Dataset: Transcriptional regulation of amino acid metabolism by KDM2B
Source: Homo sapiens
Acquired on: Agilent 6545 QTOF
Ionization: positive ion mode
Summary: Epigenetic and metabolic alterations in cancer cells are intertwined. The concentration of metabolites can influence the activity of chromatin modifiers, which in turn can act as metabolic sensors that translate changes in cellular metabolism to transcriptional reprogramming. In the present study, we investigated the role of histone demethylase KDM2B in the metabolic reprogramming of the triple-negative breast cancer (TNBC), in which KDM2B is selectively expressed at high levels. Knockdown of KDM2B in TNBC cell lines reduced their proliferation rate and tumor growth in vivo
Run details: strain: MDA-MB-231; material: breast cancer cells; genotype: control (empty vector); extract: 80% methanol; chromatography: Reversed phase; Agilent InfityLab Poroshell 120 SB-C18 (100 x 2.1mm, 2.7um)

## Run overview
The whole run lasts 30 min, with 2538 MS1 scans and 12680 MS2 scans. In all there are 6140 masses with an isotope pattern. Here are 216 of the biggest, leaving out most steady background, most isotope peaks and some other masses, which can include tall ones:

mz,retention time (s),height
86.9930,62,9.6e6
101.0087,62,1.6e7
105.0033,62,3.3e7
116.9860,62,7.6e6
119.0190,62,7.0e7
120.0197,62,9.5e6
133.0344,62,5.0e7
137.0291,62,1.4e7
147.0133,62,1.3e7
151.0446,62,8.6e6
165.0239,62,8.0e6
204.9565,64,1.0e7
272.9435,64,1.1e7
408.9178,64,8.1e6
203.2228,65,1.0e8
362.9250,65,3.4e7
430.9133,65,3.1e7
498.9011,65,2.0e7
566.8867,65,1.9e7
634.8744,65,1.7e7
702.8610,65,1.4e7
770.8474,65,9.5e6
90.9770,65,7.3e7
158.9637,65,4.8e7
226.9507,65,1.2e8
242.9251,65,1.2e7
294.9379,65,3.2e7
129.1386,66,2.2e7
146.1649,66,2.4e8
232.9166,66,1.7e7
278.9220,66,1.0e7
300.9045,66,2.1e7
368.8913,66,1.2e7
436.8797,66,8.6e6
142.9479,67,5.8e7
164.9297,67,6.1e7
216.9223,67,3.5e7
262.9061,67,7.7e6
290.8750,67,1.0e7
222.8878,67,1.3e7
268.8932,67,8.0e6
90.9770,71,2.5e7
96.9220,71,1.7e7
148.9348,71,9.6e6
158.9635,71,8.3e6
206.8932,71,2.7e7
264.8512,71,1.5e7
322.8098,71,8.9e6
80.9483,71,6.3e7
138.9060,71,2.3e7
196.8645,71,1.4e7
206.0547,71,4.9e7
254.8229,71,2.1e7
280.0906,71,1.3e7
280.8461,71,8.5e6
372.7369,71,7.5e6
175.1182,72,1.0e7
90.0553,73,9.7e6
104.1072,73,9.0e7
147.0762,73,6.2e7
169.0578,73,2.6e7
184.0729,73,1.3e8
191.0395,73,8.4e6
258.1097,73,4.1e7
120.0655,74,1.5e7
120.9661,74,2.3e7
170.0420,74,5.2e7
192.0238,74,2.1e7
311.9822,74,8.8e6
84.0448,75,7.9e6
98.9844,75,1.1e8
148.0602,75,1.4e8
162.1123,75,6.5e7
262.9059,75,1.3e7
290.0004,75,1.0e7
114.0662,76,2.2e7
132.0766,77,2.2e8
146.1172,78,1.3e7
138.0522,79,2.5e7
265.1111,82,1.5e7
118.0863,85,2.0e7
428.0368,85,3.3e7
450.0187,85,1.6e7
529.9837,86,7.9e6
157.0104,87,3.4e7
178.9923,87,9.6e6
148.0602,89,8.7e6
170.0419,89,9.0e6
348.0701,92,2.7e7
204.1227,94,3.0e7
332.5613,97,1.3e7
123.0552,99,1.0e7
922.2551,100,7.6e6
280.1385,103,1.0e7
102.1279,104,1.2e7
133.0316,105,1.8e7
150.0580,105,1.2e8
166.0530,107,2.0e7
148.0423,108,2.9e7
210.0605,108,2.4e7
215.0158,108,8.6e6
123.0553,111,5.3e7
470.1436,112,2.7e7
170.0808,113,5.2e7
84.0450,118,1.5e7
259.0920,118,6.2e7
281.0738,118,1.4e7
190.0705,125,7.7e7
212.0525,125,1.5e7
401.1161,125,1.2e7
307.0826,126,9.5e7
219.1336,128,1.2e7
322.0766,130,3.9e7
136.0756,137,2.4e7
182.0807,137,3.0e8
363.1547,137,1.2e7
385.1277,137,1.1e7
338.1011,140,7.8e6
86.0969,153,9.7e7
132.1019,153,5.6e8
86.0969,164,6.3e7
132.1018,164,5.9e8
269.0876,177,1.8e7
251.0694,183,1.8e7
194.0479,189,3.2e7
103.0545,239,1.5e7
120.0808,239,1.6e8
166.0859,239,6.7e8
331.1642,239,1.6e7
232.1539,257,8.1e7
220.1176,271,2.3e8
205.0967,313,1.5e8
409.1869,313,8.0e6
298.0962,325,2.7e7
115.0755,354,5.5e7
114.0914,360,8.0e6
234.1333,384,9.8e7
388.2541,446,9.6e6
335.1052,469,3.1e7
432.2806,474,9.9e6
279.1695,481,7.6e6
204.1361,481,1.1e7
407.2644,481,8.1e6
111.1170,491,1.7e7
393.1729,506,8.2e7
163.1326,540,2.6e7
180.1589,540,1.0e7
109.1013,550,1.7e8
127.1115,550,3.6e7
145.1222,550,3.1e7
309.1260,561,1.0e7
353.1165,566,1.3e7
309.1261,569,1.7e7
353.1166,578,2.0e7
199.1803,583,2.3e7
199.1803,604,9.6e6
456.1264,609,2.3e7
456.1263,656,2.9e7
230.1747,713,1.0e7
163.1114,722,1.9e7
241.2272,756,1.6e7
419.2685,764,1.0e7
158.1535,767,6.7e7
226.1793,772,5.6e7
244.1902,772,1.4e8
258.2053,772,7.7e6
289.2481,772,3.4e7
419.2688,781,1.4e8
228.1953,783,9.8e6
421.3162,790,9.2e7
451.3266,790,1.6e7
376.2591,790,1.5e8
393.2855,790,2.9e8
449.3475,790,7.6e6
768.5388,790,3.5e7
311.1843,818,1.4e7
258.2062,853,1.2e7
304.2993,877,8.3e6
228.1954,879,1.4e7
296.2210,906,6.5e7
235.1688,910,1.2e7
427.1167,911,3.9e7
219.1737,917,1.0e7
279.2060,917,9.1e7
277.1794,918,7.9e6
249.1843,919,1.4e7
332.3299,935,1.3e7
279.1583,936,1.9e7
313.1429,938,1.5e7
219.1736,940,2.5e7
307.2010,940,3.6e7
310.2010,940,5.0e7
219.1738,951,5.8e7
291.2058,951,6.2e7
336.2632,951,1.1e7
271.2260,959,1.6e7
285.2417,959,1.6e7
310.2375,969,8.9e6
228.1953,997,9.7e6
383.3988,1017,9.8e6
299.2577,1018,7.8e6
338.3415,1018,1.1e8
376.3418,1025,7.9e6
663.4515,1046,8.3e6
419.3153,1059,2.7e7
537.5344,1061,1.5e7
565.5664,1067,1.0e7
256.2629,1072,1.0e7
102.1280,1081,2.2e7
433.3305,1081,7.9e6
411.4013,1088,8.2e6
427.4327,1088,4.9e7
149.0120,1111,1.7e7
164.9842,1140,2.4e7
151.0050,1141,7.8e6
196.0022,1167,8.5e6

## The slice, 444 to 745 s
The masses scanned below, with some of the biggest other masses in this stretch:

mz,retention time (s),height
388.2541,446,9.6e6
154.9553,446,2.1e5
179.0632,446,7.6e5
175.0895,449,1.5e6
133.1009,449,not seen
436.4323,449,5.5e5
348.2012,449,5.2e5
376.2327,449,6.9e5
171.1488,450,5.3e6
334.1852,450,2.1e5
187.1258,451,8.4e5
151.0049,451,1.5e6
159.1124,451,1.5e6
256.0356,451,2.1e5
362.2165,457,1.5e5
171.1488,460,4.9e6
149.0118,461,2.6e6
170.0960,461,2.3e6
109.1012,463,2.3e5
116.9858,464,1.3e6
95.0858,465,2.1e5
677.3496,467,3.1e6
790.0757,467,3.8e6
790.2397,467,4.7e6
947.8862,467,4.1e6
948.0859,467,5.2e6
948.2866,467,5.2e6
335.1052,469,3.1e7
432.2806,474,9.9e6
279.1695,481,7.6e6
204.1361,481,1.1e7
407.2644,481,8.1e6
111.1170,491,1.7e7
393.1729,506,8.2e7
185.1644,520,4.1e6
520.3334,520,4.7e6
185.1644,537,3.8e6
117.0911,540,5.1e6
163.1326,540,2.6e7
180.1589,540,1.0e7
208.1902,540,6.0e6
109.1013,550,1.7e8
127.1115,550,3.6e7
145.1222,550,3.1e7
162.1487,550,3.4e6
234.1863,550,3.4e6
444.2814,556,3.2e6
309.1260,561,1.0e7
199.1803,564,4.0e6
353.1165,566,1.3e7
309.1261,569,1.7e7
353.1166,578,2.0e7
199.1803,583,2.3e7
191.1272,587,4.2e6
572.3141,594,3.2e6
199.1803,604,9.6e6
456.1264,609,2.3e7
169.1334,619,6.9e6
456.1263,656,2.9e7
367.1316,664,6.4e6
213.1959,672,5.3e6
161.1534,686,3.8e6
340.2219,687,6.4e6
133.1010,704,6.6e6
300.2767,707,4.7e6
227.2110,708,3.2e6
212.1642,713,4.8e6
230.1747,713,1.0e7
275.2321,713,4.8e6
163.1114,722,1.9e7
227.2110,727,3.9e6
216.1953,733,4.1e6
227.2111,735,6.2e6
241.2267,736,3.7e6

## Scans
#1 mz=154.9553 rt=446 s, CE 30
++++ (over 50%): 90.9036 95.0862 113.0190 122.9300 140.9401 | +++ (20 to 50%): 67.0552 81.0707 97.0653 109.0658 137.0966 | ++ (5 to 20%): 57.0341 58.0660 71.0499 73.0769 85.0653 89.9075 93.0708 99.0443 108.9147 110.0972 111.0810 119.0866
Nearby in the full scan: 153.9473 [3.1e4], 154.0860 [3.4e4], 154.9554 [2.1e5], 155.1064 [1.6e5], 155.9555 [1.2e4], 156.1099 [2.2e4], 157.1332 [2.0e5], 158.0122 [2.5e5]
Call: Mass differences fit CH4O to 122.9300, C2H6O to 108.9147. No confident formula. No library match.

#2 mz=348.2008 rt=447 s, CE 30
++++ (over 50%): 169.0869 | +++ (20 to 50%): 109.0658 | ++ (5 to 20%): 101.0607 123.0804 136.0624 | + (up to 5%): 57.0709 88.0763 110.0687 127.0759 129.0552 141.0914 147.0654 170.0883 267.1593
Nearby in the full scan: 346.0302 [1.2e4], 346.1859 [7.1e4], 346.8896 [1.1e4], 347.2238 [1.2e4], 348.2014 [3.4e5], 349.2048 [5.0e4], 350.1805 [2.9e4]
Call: Likely formula C16H26O7 ([M+NH4]+, ion C16H30NO7+). This scan alone may not settle the call. Estimated probability 0.91.
Peaks:
169.0869 = C9H13O3+
123.0804 = C8H11O+
109.0658 = C7H9O+
101.0607 = C5H9O2+

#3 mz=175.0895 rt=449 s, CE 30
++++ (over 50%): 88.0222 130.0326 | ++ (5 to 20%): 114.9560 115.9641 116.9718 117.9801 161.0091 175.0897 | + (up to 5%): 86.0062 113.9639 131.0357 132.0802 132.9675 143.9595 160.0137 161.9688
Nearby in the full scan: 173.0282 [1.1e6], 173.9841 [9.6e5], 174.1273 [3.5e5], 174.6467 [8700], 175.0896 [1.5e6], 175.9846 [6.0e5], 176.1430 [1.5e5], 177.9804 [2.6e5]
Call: Likely formula C7H14N2OS ([M+H]+, ion C7H15N2OS+). Estimated probability 0.89.
Peaks:
175.0897 = precursor
130.0326 = C5H8NOS+
88.0222 = C3H6NS+
Possible structures for C7H14N2OS [M+H]+ (probability):
N,N-dimethylmorpholine-4-carbothioamide, CN(C)C(=S)N1CCOCC1, p=37%
other, p=63%

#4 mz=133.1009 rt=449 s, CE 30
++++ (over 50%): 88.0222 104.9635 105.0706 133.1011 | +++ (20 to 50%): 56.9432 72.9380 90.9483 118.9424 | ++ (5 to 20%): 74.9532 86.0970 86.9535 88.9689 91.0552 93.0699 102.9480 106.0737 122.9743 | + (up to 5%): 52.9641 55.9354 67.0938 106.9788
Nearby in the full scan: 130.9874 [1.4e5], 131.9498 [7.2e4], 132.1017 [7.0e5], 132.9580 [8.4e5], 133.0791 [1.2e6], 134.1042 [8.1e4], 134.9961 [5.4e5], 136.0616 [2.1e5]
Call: Mass differences fit C2H4 to 105.0706. Small ions: 105.0706 C8H9+, 93.0699 C7H9+. No confident formula. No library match.

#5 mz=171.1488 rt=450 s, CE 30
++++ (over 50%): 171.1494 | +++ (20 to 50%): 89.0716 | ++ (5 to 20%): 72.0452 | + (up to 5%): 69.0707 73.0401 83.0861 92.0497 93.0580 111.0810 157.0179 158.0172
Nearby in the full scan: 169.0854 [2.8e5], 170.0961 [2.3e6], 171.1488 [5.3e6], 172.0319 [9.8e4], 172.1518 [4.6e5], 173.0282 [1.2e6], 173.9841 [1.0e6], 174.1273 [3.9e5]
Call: Tentatively 3-Cyclohexyl-1,1-dimethylurea, CN(C)C(=O)NC1CCCCC1 (C9H18N2O, [M+H]+). Estimated probability 0.65.
Peaks:
171.1494 = precursor
89.0716 = C3H9N2O+
83.0861 = C6H11+
73.0401 = C2H5N2O+
72.0452 = C3H6NO+
Possible structures for C9H18N2O [M+H]+ (probability):
3-Cyclohexyl-1,1-dimethylurea, CN(C)C(=O)NC1CCCCC1, p=65%
other, p=35%

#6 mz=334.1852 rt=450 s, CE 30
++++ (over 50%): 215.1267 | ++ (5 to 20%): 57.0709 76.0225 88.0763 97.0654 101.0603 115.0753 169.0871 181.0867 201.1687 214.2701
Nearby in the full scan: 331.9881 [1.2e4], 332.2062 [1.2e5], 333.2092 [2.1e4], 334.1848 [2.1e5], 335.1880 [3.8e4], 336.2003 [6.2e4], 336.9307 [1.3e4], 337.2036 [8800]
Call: Best ion formula, uncertain: C15H28NO7+. This scan alone may not settle the call.

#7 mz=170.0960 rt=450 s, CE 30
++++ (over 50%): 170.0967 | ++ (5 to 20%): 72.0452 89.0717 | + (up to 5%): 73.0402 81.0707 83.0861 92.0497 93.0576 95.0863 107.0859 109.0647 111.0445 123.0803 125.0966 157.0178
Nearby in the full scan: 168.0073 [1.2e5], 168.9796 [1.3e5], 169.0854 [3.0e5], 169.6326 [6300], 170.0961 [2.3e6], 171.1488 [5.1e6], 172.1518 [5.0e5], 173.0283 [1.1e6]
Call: Ion formula C12H12N+; adduct and structure open.

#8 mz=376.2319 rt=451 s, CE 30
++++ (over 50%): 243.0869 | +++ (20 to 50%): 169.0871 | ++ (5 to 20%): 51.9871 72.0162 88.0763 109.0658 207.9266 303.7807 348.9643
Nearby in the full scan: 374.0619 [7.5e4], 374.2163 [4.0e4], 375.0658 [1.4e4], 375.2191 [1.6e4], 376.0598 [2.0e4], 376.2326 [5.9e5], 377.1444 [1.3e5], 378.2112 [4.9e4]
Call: Best ion formula, uncertain: C18H34NO7+. This scan alone may not settle the call. Much of the strong signal is not assigned to this ion.

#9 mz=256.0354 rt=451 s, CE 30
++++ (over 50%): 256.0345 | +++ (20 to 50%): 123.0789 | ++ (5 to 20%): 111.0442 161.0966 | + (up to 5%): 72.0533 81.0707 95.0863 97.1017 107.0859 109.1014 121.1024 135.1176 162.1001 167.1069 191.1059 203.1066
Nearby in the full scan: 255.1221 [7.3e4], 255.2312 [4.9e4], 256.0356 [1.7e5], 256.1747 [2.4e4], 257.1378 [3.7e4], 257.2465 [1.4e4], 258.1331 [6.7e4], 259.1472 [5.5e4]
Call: Small ions: 111.0442 C6H7O2+, 107.0859 C8H11+. No confident formula. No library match.

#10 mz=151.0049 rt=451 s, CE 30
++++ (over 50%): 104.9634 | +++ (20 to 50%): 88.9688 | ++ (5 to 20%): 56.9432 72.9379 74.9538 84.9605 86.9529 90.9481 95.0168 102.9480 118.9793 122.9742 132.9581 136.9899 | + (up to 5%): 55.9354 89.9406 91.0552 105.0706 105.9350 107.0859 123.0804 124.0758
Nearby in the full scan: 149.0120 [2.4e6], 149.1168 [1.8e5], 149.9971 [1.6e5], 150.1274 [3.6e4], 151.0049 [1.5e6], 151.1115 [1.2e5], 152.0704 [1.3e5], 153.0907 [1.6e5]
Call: Reads as inorganic or metal-containing ion. Estimated probability 0.80.

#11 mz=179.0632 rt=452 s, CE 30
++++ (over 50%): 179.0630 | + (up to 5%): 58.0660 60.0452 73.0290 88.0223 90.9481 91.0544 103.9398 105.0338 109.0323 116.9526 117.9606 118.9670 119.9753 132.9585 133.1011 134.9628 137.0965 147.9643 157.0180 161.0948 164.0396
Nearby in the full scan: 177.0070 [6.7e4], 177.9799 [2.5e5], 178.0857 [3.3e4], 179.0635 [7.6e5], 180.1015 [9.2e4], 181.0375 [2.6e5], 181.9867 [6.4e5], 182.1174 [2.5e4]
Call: Reads as inorganic or metal-containing ion. This scan alone may not settle the call. Estimated probability 0.78.

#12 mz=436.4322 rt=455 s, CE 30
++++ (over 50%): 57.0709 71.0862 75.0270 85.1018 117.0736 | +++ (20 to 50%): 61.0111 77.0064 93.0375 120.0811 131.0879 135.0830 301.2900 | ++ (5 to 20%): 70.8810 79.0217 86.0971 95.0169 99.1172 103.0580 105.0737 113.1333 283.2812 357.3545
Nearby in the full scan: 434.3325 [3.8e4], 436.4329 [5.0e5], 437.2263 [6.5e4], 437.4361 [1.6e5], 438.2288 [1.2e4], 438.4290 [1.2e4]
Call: Small ions: 120.0811 C8H10N+, 113.1333 C8H17+, 99.1172 C7H15+, 86.0971 C5H12N+, 85.1018 C6H13+, 71.0862 C5H11+. Commonly read as 120.0811 (phenylalanine immonium), 86.0971 (leucine or isoleucine immonium), though other structures fit. No confident formula. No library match.

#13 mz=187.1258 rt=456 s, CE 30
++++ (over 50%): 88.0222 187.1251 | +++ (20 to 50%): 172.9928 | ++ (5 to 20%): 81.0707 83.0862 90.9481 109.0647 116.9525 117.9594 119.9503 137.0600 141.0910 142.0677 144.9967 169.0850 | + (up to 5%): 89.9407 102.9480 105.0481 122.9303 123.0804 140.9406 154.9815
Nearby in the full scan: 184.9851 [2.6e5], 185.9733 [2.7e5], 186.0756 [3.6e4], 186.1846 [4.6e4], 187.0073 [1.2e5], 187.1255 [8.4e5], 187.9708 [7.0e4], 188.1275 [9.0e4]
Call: Small ions: 83.0862 C6H11+. Tentative formulas, best first: C9H19N2S+ 0.21. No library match.

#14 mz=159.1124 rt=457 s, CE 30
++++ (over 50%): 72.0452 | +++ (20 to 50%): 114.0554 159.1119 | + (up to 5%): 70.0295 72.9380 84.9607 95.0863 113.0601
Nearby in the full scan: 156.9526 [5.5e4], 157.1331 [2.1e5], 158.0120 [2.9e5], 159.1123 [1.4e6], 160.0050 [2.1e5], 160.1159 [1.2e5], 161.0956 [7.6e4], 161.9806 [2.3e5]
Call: [M+H]+ of C7H14N2O2; a weak lead is N,N-dimethylmorpholine-4-carboxamide, CN(C)C(=O)N1CCOCC1 or something close to it. Estimated probability 0.51.
Peaks:
159.1119 = precursor
114.0554 = C5H8NO2+
72.0452 = C3H6NO+
Possible structures for C7H14N2O2 [M+H]+ (probability):
N,N-dimethylmorpholine-4-carboxamide, CN(C)C(=O)N1CCOCC1, p=40%
other, p=60%

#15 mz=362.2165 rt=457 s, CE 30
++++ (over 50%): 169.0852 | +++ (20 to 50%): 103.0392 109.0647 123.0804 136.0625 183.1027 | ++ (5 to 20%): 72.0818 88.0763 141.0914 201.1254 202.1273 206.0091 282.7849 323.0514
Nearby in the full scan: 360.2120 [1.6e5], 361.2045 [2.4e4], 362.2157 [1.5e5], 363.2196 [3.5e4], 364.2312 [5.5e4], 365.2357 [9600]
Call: Best ion formula, uncertain: C17H32NO7+. This scan alone may not settle the call.

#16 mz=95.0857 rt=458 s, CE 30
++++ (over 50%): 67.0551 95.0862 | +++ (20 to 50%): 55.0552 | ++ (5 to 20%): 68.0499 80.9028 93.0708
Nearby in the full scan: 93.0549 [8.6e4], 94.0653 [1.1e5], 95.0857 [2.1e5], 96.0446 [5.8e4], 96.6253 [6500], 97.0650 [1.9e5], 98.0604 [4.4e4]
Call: Ion formula C7H11+; adduct and structure open. Estimated probability 0.99.
Peaks:
95.0862 = precursor
67.0551 = C5H7+
55.0552 = C4H7+

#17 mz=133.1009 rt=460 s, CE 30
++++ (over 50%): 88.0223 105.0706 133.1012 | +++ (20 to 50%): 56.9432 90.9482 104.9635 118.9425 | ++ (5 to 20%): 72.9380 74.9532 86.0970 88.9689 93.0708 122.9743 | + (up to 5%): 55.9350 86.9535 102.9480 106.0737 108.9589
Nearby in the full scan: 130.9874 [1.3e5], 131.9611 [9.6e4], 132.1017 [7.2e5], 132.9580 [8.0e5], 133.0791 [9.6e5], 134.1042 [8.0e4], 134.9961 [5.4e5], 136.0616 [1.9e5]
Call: Ion formula C10H13+; adduct and structure open. Much of the strong signal is not assigned to this ion.

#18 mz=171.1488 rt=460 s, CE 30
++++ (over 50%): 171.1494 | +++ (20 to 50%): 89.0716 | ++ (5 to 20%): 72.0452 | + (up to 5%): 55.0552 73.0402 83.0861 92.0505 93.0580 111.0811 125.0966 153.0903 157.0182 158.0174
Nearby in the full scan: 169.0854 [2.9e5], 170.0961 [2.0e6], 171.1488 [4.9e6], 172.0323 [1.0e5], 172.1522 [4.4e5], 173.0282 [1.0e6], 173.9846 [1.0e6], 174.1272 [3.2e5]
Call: Tentatively 3-Cyclohexyl-1,1-dimethylurea, CN(C)C(=O)NC1CCCCC1 (C9H18N2O, [M+H]+). Estimated probability 0.65.
Peaks:
171.1494 = precursor
89.0716 = C3H9N2O+
83.0861 = C6H11+
72.0452 = C3H6NO+
Possible structures for C9H18N2O [M+H]+ (probability):
3-Cyclohexyl-1,1-dimethylurea, CN(C)C(=O)NC1CCCCC1, p=65%
other, p=35%

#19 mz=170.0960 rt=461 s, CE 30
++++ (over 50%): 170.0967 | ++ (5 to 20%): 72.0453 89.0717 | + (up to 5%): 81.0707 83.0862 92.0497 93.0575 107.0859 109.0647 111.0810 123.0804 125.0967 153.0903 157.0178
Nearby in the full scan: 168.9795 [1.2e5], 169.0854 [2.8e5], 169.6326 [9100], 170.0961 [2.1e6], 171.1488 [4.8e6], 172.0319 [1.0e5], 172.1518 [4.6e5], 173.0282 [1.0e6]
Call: Ion formula C12H12N+; adduct and structure open.

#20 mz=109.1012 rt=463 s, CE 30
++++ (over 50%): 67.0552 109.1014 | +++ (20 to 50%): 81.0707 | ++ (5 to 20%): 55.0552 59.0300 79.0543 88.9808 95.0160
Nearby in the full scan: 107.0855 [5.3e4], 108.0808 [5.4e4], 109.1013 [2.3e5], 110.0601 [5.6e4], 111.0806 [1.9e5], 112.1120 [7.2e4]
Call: Ion formula C8H13+; adduct and structure open. Estimated probability 1.00.
Peaks:
109.1014 = precursor
81.0707 = C6H9+
79.0543 = C6H7+
67.0552 = C5H7+
55.0552 = C4H7+

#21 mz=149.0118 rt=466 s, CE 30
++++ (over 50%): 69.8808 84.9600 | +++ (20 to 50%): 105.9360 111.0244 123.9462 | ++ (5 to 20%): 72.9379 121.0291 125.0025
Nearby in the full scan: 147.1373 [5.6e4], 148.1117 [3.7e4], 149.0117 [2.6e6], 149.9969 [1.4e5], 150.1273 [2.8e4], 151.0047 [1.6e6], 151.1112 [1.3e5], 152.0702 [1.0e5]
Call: Reads as inorganic or metal-containing ion. Estimated probability 0.65.

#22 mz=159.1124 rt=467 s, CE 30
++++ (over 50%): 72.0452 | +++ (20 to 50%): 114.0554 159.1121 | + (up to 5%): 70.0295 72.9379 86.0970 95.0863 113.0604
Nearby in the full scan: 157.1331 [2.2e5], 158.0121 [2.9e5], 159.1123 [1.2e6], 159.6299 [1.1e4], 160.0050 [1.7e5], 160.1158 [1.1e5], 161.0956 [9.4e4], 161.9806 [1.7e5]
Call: Tentatively N,N-dimethylmorpholine-4-carboxamide, CN(C)C(=O)N1CCOCC1 (C7H14N2O2, [M+H]+). Estimated probability 0.55.
Peaks:
159.1121 = precursor
114.0554 = C5H8NO2+
86.0970 = C5H12N+
72.0452 = C3H6NO+
Possible structures for C7H14N2O2 [M+H]+ (probability):
N,N-dimethylmorpholine-4-carboxamide, CN(C)C(=O)N1CCOCC1, p=55%
other, p=45%

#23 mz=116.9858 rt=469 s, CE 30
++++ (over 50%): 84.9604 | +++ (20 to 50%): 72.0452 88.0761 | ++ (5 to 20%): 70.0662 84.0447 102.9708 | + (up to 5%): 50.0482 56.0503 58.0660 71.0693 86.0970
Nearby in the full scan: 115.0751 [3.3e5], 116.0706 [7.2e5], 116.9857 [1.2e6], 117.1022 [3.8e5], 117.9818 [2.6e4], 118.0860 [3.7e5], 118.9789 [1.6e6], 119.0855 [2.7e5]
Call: Mass differences fit CH4O to 84.9604. No confident formula. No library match.

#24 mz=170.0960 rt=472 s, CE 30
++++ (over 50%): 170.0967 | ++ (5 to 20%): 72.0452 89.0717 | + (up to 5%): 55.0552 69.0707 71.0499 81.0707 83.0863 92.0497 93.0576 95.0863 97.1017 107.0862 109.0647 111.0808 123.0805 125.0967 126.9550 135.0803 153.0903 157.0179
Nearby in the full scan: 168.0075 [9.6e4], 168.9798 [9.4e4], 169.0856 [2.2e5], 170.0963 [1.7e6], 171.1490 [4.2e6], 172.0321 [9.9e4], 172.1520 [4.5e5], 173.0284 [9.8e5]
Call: Ion formula C12H12N+; adduct and structure open.

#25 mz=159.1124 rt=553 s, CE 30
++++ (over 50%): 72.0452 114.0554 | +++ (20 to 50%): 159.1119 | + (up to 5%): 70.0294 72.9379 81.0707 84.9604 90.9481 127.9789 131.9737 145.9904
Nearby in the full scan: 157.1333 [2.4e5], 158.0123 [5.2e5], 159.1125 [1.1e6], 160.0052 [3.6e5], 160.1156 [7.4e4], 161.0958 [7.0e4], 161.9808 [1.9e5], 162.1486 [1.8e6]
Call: Tentatively N,N-dimethylmorpholine-4-carboxamide, CN(C)C(=O)N1CCOCC1 (C7H14N2O2, [M+H]+). Estimated probability 0.55.
Peaks:
159.1119 = precursor
114.0554 = C5H8NO2+
72.0452 = C3H6NO+
Possible structures for C7H14N2O2 [M+H]+ (probability):
N,N-dimethylmorpholine-4-carboxamide, CN(C)C(=O)N1CCOCC1, p=55%
other, p=45%

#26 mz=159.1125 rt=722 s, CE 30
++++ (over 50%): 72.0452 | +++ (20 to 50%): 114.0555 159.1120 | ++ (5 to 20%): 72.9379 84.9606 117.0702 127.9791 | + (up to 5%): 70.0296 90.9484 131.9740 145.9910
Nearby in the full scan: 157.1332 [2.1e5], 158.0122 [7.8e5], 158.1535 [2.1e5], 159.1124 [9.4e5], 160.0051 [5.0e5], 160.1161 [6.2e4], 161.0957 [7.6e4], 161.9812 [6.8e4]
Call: Tentatively N,N-dimethylmorpholine-4-carboxamide, CN(C)C(=O)N1CCOCC1 (C7H14N2O2, [M+H]+). Estimated probability 0.55.
Peaks:
159.1120 = precursor
114.0555 = C5H8NO2+
72.0452 = C3H6NO+
Possible structures for C7H14N2O2 [M+H]+ (probability):
N,N-dimethylmorpholine-4-carboxamide, CN(C)C(=O)N1CCOCC1, p=55%
other, p=45%

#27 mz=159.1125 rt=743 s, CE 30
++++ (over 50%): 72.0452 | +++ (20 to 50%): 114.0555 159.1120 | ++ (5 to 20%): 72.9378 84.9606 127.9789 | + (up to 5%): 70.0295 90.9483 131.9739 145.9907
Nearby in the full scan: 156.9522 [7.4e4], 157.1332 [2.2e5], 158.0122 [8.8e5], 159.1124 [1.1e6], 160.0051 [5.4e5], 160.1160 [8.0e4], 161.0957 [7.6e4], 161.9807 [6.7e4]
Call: Tentatively N,N-dimethylmorpholine-4-carboxamide, CN(C)C(=O)N1CCOCC1 (C7H14N2O2, [M+H]+). Estimated probability 0.55.
Peaks:
159.1120 = precursor
114.0555 = C5H8NO2+
72.0452 = C3H6NO+
Possible structures for C7H14N2O2 [M+H]+ (probability):
N,N-dimethylmorpholine-4-carboxamide, CN(C)C(=O)N1CCOCC1, p=55%
other, p=45%

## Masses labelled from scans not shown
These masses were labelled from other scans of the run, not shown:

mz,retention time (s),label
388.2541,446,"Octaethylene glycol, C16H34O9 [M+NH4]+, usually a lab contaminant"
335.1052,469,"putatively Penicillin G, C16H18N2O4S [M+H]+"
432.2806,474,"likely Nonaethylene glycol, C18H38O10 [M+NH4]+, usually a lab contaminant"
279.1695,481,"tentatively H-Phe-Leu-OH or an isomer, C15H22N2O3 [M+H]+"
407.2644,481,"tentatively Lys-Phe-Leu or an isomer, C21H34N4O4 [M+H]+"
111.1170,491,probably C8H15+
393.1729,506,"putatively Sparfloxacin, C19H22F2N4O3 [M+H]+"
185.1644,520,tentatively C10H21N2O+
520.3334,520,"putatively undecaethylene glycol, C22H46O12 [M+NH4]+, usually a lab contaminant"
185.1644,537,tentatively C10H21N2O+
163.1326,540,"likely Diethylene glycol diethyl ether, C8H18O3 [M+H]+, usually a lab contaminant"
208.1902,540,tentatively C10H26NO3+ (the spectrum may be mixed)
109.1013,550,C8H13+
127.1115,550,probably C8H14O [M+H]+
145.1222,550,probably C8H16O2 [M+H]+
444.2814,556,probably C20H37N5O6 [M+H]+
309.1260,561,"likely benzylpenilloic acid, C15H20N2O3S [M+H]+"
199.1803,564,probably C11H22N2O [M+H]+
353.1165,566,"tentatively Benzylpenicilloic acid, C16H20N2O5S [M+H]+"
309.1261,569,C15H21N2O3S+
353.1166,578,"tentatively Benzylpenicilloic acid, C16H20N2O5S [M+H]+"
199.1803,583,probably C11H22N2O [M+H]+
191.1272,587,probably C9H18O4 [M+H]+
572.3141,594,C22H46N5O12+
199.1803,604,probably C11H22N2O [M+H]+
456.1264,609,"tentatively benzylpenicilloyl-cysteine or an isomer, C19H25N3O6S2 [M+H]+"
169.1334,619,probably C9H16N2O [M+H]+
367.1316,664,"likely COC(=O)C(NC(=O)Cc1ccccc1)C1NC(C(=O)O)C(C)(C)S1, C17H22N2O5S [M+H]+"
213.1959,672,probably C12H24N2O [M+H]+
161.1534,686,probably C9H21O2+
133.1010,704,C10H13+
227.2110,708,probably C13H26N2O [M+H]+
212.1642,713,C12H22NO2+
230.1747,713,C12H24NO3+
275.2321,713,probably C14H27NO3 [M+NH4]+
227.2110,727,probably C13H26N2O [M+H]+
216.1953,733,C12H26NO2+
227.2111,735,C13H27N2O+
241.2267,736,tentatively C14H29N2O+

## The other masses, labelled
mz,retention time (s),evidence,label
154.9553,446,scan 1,not assigned
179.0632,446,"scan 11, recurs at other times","probably an inorganic or metal-containing ion (perhaps background, or a peak's tail)"
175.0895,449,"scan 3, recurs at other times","probably C7H14N2OS [M+H]+ (perhaps background, or a peak's tail)"
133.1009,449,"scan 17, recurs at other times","probably C10H13+ (the spectrum may be mixed) (not in the survey scan, so doubtful) (perhaps background, or a peak's tail)"
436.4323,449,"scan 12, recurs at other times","not assigned (perhaps background, or a peak's tail)"
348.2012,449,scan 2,probably C16H26O7 [M+NH4]+
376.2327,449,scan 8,tentatively C18H34NO7+ (the spectrum may be mixed)
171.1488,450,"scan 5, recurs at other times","tentatively 3-Cyclohexyl-1,1-dimethylurea, C9H18N2O [M+H]+ (perhaps background, or a peak's tail)"
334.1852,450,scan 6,tentatively C15H28NO7+
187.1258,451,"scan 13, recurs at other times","not assigned (perhaps background, or a peak's tail)"
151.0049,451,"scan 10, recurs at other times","probably an inorganic or metal-containing ion (perhaps background, or a peak's tail)"
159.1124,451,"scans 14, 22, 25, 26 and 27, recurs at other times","tentatively N,N-dimethylmorpholine-4-carboxamide or an isomer, C7H14N2O2 [M+H]+ (perhaps background, or a peak's tail)"
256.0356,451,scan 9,not assigned
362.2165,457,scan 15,tentatively C17H32NO7+
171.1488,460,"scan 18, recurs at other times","tentatively 3-Cyclohexyl-1,1-dimethylurea, C9H18N2O [M+H]+ (perhaps background, or a peak's tail)"
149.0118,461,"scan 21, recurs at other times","probably an inorganic or metal-containing ion (perhaps background, or a peak's tail)"
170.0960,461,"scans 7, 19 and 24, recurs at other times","probably C12H12N+ (perhaps background, or a peak's tail)"
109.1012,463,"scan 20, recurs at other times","C8H13+ (perhaps background, or a peak's tail)"
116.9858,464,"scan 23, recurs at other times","not assigned (perhaps background, or a peak's tail)"
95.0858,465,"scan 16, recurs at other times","C7H11+ (perhaps background, or a peak's tail)"
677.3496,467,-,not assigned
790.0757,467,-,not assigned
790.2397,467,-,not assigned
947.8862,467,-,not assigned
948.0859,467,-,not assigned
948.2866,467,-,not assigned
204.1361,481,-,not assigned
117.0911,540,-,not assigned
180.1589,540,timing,"probably [M+NH4]+ of the molecule that gives 163.1326 (likely Diethylene glycol diethyl ether), usually a lab contaminant"
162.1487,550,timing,probably [M+NH4]+ of the molecule that gives 145.1222 (C8H16O2)
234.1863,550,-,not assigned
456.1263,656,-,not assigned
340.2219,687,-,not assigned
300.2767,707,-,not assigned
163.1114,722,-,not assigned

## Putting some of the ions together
- At 540 s, 2 masses probably come from one molecule, likely Diethylene glycol diethyl ether (C8H18O3), usually a lab contaminant: 163.1326 [M+H]+ and 180.1589 [M+NH4]+.
- At 550 s, 2 masses probably come from one molecule, C8H16O2: 145.1222 [M+H]+ and 162.1487 [M+NH4]+.